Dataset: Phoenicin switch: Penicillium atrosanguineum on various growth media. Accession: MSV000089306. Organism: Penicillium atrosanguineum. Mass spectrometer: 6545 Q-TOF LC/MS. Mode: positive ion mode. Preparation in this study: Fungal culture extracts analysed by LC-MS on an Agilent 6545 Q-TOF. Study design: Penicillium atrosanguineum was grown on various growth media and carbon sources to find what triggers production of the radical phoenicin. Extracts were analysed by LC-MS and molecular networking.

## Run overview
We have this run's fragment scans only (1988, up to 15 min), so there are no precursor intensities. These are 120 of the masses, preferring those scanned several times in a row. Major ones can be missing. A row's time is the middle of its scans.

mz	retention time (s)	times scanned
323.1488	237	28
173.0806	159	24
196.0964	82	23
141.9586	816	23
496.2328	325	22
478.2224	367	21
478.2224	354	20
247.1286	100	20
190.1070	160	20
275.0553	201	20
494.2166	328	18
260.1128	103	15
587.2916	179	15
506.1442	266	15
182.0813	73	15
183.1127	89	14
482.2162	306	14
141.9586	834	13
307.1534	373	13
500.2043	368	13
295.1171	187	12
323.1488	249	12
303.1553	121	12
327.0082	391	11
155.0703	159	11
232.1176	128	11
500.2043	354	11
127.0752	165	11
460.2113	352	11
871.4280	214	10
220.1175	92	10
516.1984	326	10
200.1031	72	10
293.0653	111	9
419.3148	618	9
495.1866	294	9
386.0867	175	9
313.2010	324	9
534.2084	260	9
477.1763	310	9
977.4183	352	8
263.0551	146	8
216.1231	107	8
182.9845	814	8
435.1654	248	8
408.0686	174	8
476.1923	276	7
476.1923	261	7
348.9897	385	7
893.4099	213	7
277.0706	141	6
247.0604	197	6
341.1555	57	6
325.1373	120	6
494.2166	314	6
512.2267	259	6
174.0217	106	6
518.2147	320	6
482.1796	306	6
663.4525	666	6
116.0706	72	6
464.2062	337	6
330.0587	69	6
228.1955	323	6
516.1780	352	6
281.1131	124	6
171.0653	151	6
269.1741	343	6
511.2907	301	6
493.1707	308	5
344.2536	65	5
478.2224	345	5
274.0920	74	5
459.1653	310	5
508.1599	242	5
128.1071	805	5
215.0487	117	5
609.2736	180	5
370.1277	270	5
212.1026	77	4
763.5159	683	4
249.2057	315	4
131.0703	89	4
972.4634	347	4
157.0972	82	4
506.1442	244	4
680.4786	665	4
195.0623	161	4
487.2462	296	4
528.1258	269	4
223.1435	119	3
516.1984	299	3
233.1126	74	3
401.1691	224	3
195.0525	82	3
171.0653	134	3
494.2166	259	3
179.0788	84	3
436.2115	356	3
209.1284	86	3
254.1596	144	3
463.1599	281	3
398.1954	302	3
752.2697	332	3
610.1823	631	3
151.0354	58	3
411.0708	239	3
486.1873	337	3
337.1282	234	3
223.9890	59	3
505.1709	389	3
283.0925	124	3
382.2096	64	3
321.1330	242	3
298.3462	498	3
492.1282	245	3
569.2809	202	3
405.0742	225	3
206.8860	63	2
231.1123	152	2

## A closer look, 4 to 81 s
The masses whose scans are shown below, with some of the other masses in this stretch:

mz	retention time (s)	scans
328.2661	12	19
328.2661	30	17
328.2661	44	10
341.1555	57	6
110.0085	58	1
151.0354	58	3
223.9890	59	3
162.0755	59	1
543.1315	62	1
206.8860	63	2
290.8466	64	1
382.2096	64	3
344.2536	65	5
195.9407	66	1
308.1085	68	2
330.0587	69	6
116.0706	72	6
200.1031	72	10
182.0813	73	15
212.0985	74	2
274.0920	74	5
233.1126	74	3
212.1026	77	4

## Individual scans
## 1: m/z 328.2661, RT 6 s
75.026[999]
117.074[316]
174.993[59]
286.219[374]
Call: Ion C19H38NOS+; neutral C19H37NOS, RDBE 2; structure open.
Peaks:
75.026 = C3H7S+
117.074 = C6H13S+
286.219 = C16H32NOS+

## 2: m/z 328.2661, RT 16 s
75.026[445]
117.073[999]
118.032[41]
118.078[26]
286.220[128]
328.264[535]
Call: C19H38NOS+ fits the precursor's mass; [M+H]+ of C19H37NOS. Structure not assigned.
Peaks:
75.026 = C3H7S+
117.073 = C6H13S+
118.032 = C4H8NOS+
286.220 = C16H32NOS+
328.264 = precursor

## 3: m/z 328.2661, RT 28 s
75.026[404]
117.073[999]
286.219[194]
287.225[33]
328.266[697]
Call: C19H38NOS+ fits the precursor's mass; [M+H]+ of C19H37NOS. Structure not assigned.
Peaks:
75.026 = C3H7S+
117.073 = C6H13S+
286.219 = C16H32NOS+
328.266 = precursor

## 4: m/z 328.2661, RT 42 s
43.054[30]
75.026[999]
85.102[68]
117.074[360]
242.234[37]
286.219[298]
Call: Best formula C19H37NOS as [M+H]+; not identified further.
Peaks:
75.026 = C3H7S+
85.102 = C6H13+
117.074 = C6H13S+
286.219 = C16H32NOS+

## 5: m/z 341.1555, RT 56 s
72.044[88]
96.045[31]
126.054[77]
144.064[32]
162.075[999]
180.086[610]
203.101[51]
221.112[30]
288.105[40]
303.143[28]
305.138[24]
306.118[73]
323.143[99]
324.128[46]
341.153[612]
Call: Glycan Chitobiose, C12H24N2O9, [M+H]+, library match (level 2). SMILES NC1C(OC2C(CO)OC(O)C(N)C2O)OC(CO)C(O)C1O.
Peaks:
126.054 = C6H8NO2+
144.064 = C6H10NO3+
162.075 = C6H12NO4+
180.086 = C6H14NO5+
203.101 = C8H15N2O4+
221.112 = C8H17N2O5+
288.105 = C12H18NO7+
306.118 = C12H20NO8+
323.143 = C12H23N2O8+
324.128 = C12H22NO9+
341.153 = precursor

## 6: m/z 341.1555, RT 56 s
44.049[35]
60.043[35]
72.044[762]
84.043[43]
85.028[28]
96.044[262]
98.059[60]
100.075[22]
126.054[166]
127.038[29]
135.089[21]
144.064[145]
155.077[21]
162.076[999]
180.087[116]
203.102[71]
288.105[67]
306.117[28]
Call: Likely formula C12H24N2O9 ([M+H]+, ion C12H25N2O9+).
Peaks:
72.044 = C3H6NO+
84.043 = C4H6NO+
96.044 = C5H6NO+
126.054 = C6H8NO2+
144.064 = C6H10NO3+
162.076 = C6H12NO4+
180.087 = C6H14NO5+
203.102 = C8H15N2O4+

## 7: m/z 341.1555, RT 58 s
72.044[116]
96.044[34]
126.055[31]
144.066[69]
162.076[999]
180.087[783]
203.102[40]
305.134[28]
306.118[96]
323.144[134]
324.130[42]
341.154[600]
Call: Putatively Glycan Chitobiose (C12H24N2O9, [M+H]+): NC1C(OC2C(CO)OC(O)C(N)C2O)OC(CO)C(O)C1O No standard was run, so an isomer is possible.
Peaks:
126.055 = C6H8NO2+
144.066 = C6H10NO3+
162.076 = C6H12NO4+
180.087 = C6H14NO5+
203.102 = C8H15N2O4+
305.134 = C12H21N2O7+
306.118 = C12H20NO8+
323.144 = C12H23N2O8+
324.130 = C12H22NO9+
341.154 = precursor

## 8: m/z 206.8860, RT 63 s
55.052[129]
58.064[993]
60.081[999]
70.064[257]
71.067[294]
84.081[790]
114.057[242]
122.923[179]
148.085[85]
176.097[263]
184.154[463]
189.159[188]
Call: Formula: undetermined. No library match.

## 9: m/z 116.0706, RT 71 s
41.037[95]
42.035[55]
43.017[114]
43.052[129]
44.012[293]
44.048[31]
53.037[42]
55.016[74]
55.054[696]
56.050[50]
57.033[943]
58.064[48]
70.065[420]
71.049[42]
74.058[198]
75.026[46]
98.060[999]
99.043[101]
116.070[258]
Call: Likely formula C5H9NO2 ([M+H]+, ion C5H10NO2+).
Peaks:
42.035 = C2H4N+
43.017 = C2H3O+
55.054 = C4H7+
56.050 = C3H6N+
57.033 = C3H5O+
58.064 = C3H8N+
70.065 = C4H8N+
71.049 = C4H7O+
98.060 = C5H8NO+
99.043 = C5H7O2+
116.070 = precursor

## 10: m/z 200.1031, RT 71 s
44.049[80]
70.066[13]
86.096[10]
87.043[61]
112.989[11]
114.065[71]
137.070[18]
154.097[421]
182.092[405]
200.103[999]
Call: Likely formula C8H13N3O3 ([M+H]+, ion C8H14N3O3+).
Peaks:
44.049 = C2H6N+
87.043 = C4H7O2+
114.065 = C4H8N3O+
137.070 = C7H9N2O+
154.097 = C7H12N3O+
182.092 = C8H12N3O2+
200.103 = precursor
Chance of each structure for C8H13N3O3 [M+H]+:
4-(2-imino-3-methyl-5-oxoimidazolidin-1-yl)butanoic acid, CN1CC(=O)N(CCCC(=O)O)C1=N 0.20
CN1CC(=O)NC1=NCCCC(=O)O (in silico) 0.03
other 0.77

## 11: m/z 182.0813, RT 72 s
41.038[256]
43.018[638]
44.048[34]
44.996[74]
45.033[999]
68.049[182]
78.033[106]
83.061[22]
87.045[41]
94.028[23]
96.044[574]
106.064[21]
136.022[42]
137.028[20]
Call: Tentative composition C9H12NO3+.
Peaks:
41.038 = C3H5+
43.018 = C2H3O+
44.996 = CHO2+
45.033 = C2H5O+
68.049 = C4H6N+
78.033 = C5H4N+
87.045 = C4H7O2+
96.044 = C5H6NO+
Chance of each structure for C9H12NO3 [M]+:
O=C(O)CCC[n+]1cccc(O)c1 (in silico) 0.18
other 0.82

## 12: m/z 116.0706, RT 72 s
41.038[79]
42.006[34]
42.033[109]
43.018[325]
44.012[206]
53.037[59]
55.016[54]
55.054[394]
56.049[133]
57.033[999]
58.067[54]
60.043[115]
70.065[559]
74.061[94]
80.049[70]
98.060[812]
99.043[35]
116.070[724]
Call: Likely formula C5H9NO2 ([M+H]+, ion C5H10NO2+).
Peaks:
41.038 = C3H5+
42.033 = C2H4N+
43.018 = C2H3O+
44.012 = CH2NO+
55.054 = C4H7+
56.049 = C3H6N+
57.033 = C3H5O+
60.043 = C2H6NO+
70.065 = C4H8N+
74.061 = C3H8NO+
80.049 = C5H6N+
98.060 = C5H8NO+
116.070 = precursor

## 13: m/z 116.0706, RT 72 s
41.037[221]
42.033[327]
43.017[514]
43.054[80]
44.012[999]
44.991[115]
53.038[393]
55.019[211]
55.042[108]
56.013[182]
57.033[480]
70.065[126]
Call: Level 3: related to the [M+H]+ ion of Caprolactam, O=C1CCCCCN1, with +O -CH2 (+1.9793 Da). (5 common, 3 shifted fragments) That gives C5H9NO2 ([M+H]+). The scaffold is a hypothesis.
Peaks:
42.033 = C2H4N+
43.017 = C2H3O+
43.054 = C3H7+
44.012 = CH2NO+
53.038 = C4H5+
55.019 = C3H3O+
56.013 = C2H2NO+
57.033 = C3H5O+

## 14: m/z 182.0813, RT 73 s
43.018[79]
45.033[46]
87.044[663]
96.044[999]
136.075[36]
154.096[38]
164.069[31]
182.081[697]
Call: Likely formula C9H12NO3 ([M]+, ion C9H12NO3+).
Peaks:
43.018 = C2H3O+
45.033 = C2H5O+
87.044 = C4H7O2+
96.044 = C5H6NO+
182.081 = precursor
Chance of each structure for C9H12NO3 [M]+:
O=C(O)CCC[n+]1cccc(O)c1 (in silico) 0.20
other 0.80

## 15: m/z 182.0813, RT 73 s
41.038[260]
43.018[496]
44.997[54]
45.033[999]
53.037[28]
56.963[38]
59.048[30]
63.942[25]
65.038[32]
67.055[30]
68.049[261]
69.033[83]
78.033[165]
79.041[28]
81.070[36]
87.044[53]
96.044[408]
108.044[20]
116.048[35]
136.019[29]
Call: Tentative composition C9H12NO3+.
Peaks:
41.038 = C3H5+
43.018 = C2H3O+
44.997 = CHO2+
45.033 = C2H5O+
68.049 = C4H6N+
69.033 = C4H5O+
78.033 = C5H4N+
87.044 = C4H7O2+
96.044 = C5H6NO+
Chance of each structure for C9H12NO3 [M]+:
O=C(O)CCC[n+]1cccc(O)c1 (in silico) 0.18
other 0.82

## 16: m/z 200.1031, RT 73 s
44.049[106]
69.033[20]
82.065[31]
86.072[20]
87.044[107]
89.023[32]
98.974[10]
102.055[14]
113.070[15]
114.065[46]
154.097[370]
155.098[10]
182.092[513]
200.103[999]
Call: Likely formula C8H13N3O3 ([M+H]+, ion C8H14N3O3+). Class: Carboxylic acids and derivatives.
Peaks:
44.049 = C2H6N+
82.065 = C5H8N+
87.044 = C4H7O2+
89.023 = C3H5O3+
114.065 = C4H8N3O+
154.097 = C7H12N3O+
182.092 = C8H12N3O2+
200.103 = precursor
Chance of each structure for C8H13N3O3 [M+H]+:
4-(2-imino-3-methyl-5-oxoimidazolidin-1-yl)butanoic acid, CN1CC(=O)N(CCCC(=O)O)C1=N 0.20
CN1CC(=O)NC1=NCCCC(=O)O (in silico) 0.03
other 0.77

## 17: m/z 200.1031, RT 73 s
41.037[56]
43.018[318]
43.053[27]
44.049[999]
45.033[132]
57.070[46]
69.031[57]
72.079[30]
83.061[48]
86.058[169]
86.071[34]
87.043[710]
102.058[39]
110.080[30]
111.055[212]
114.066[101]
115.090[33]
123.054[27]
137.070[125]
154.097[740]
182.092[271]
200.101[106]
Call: Tentative composition C8H14N3O3+.
Peaks:
43.018 = C2H3O+
44.049 = C2H6N+
45.033 = C2H5O+
57.070 = C4H9+
83.061 = C4H7N2+
87.043 = C4H7O2+
111.055 = C5H7N2O+
114.066 = C4H8N3O+
137.070 = C7H9N2O+
154.097 = C7H12N3O+
182.092 = C8H12N3O2+
200.101 = precursor

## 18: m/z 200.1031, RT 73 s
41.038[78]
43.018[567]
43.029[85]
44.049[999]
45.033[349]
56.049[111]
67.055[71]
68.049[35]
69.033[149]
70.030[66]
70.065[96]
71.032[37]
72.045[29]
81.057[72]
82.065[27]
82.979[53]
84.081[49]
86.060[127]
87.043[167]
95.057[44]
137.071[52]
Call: Tentative composition C8H14N3O3+. This scan alone may not settle the call.
Peaks:
41.038 = C3H5+
43.018 = C2H3O+
44.049 = C2H6N+
45.033 = C2H5O+
56.049 = C3H6N+
67.055 = C5H7+
69.033 = C4H5O+
70.065 = C4H8N+
84.081 = C5H10N+
86.060 = C4H8NO+
137.071 = C7H9N2O+

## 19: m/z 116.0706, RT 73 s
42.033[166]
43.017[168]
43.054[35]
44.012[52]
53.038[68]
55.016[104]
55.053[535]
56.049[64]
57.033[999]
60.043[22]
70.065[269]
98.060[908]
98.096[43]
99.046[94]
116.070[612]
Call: Likely formula C5H9NO2 ([M+H]+, ion C5H10NO2+).
Peaks:
42.033 = C2H4N+
43.017 = C2H3O+
44.012 = CH2NO+
53.038 = C4H5+
55.053 = C4H7+
56.049 = C3H6N+
57.033 = C3H5O+
70.065 = C4H8N+
98.060 = C5H8NO+
116.070 = precursor

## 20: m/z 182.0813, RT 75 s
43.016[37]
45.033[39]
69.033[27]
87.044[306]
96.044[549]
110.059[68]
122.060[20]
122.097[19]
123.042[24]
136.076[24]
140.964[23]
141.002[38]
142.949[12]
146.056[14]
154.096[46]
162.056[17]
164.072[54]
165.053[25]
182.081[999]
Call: Likely formula C9H11NO3 ([M+H]+, ion C9H12NO3+).
Peaks:
45.033 = C2H5O+
69.033 = C4H5O+
87.044 = C4H7O2+
96.044 = C5H6NO+
136.076 = C8H10NO+
182.081 = precursor

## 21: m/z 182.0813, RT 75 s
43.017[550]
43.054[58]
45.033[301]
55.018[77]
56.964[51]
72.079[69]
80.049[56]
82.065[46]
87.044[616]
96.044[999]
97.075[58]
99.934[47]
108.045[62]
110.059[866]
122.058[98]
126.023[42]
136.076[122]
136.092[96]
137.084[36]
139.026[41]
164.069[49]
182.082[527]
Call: Likely formula C9H11NO3 ([M+H]+, ion C9H12NO3+).
Peaks:
43.017 = C2H3O+
43.054 = C3H7+
45.033 = C2H5O+
55.018 = C3H3O+
80.049 = C5H6N+
82.065 = C5H8N+
87.044 = C4H7O2+
96.044 = C5H6NO+
110.059 = C6H8NO+
136.076 = C8H10NO+
182.082 = precursor

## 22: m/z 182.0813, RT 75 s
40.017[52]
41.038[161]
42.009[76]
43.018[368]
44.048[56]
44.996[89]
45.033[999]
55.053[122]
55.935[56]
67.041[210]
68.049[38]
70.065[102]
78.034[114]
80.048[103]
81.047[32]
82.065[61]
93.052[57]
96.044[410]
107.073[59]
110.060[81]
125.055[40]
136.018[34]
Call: Tentative composition C9H12NO3+.
Peaks:
40.017 = C2H2N+
41.038 = C3H5+
43.018 = C2H3O+
44.048 = C2H6N+
44.996 = CHO2+
45.033 = C2H5O+
70.065 = C4H8N+
78.034 = C5H4N+
80.048 = C5H6N+
82.065 = C5H8N+
96.044 = C5H6NO+
110.060 = C6H8NO+
Chance of each structure for C9H12NO3 [M]+:
O=C(O)CCC[n+]1cccc(O)c1 (in silico) 0.18
other 0.82

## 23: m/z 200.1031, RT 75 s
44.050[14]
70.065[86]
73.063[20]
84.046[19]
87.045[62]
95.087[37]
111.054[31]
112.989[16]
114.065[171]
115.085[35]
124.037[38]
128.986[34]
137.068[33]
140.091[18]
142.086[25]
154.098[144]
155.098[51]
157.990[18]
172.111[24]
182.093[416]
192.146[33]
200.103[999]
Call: Likely formula C8H13N3O3 ([M+H]+, ion C8H14N3O3+).
Peaks:
70.065 = C4H8N+
87.045 = C4H7O2+
114.065 = C4H8N3O+
115.085 = C5H11N2O+
142.086 = C7H12NO2+
154.098 = C7H12N3O+
182.093 = C8H12N3O2+
200.103 = precursor
Chance of each structure for C8H13N3O3 [M+H]+:
4-(2-imino-3-methyl-5-oxoimidazolidin-1-yl)butanoic acid, CN1CC(=O)N(CCCC(=O)O)C1=N 0.19
CN1CC(=O)NC1=NCCCC(=O)O (in silico) 0.03
other 0.78

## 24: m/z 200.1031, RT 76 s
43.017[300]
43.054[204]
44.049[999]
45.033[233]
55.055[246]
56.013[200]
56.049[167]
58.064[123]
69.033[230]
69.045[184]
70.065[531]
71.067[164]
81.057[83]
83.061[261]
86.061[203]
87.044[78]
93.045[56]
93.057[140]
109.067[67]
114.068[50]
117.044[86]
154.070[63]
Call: Tentative composition C8H14N3O3+. This scan alone may not settle the call.
Peaks:
43.017 = C2H3O+
43.054 = C3H7+
44.049 = C2H6N+
45.033 = C2H5O+
55.055 = C4H7+
56.013 = C2H2NO+
56.049 = C3H6N+
58.064 = C3H8N+
69.033 = C4H5O+
69.045 = C3H5N2+
70.065 = C4H8N+
83.061 = C4H7N2+
86.061 = C4H8NO+
87.044 = C4H7O2+
93.045 = C5H5N2+
93.057 = C6H7N+•
117.044 = C7H5N2+

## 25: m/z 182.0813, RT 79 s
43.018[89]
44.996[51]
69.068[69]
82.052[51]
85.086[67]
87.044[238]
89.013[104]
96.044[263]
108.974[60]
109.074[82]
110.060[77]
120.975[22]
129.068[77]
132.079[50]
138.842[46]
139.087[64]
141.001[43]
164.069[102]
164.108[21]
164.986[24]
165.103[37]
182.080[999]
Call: Likely formula C9H11NO3 ([M+H]+, ion C9H12NO3+).

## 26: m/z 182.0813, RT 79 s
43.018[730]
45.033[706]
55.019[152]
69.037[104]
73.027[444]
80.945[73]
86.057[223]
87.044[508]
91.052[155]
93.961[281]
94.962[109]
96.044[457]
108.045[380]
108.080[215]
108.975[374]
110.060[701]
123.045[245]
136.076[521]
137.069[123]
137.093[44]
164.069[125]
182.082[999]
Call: Likely formula C9H11NO3 ([M+H]+, ion C9H12NO3+).
Peaks:
43.018 = C2H3O+
45.033 = C2H5O+
55.019 = C3H3O+
87.044 = C4H7O2+
96.044 = C5H6NO+
108.045 = C6H6NO+
108.080 = C7H10N+
110.060 = C6H8NO+
136.076 = C8H10NO+
182.082 = precursor

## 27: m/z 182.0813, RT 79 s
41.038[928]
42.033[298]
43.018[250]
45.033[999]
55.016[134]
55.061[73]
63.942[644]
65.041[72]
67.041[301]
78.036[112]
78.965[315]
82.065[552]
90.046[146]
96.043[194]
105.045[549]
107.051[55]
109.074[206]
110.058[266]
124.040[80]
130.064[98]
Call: Likely formula C9H11NO3 ([M+H]+, ion C9H12NO3+).
Peaks:
41.038 = C3H5+
42.033 = C2H4N+
43.018 = C2H3O+
45.033 = C2H5O+
82.065 = C5H8N+
90.046 = C7H6+•

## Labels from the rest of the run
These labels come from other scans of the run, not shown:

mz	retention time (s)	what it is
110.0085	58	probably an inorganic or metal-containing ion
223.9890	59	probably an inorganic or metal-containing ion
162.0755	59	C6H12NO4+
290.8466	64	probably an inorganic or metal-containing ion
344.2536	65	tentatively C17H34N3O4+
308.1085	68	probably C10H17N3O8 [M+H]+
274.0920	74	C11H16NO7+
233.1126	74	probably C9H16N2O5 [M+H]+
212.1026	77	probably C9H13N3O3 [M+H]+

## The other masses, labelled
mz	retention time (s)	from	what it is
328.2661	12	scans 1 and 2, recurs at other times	probably C19H37NOS [M+H]+ (perhaps background, or a peak's tail)
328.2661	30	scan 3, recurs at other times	probably C19H37NOS [M+H]+ (perhaps background, or a peak's tail)
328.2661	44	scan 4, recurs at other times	probably C19H37NOS [M+H]+ (perhaps background, or a peak's tail)
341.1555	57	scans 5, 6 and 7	putatively Glycan Chitobiose, C12H24N2O9 [M+H]+
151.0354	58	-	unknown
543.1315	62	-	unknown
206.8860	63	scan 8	unknown
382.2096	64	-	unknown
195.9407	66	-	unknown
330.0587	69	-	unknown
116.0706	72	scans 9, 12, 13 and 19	probably C5H9NO2 [M+H]+
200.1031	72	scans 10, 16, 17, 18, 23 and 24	probably C8H13N3O3 [M+H]+
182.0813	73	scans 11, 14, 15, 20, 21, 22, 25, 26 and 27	probably C9H12NO3 [M]+
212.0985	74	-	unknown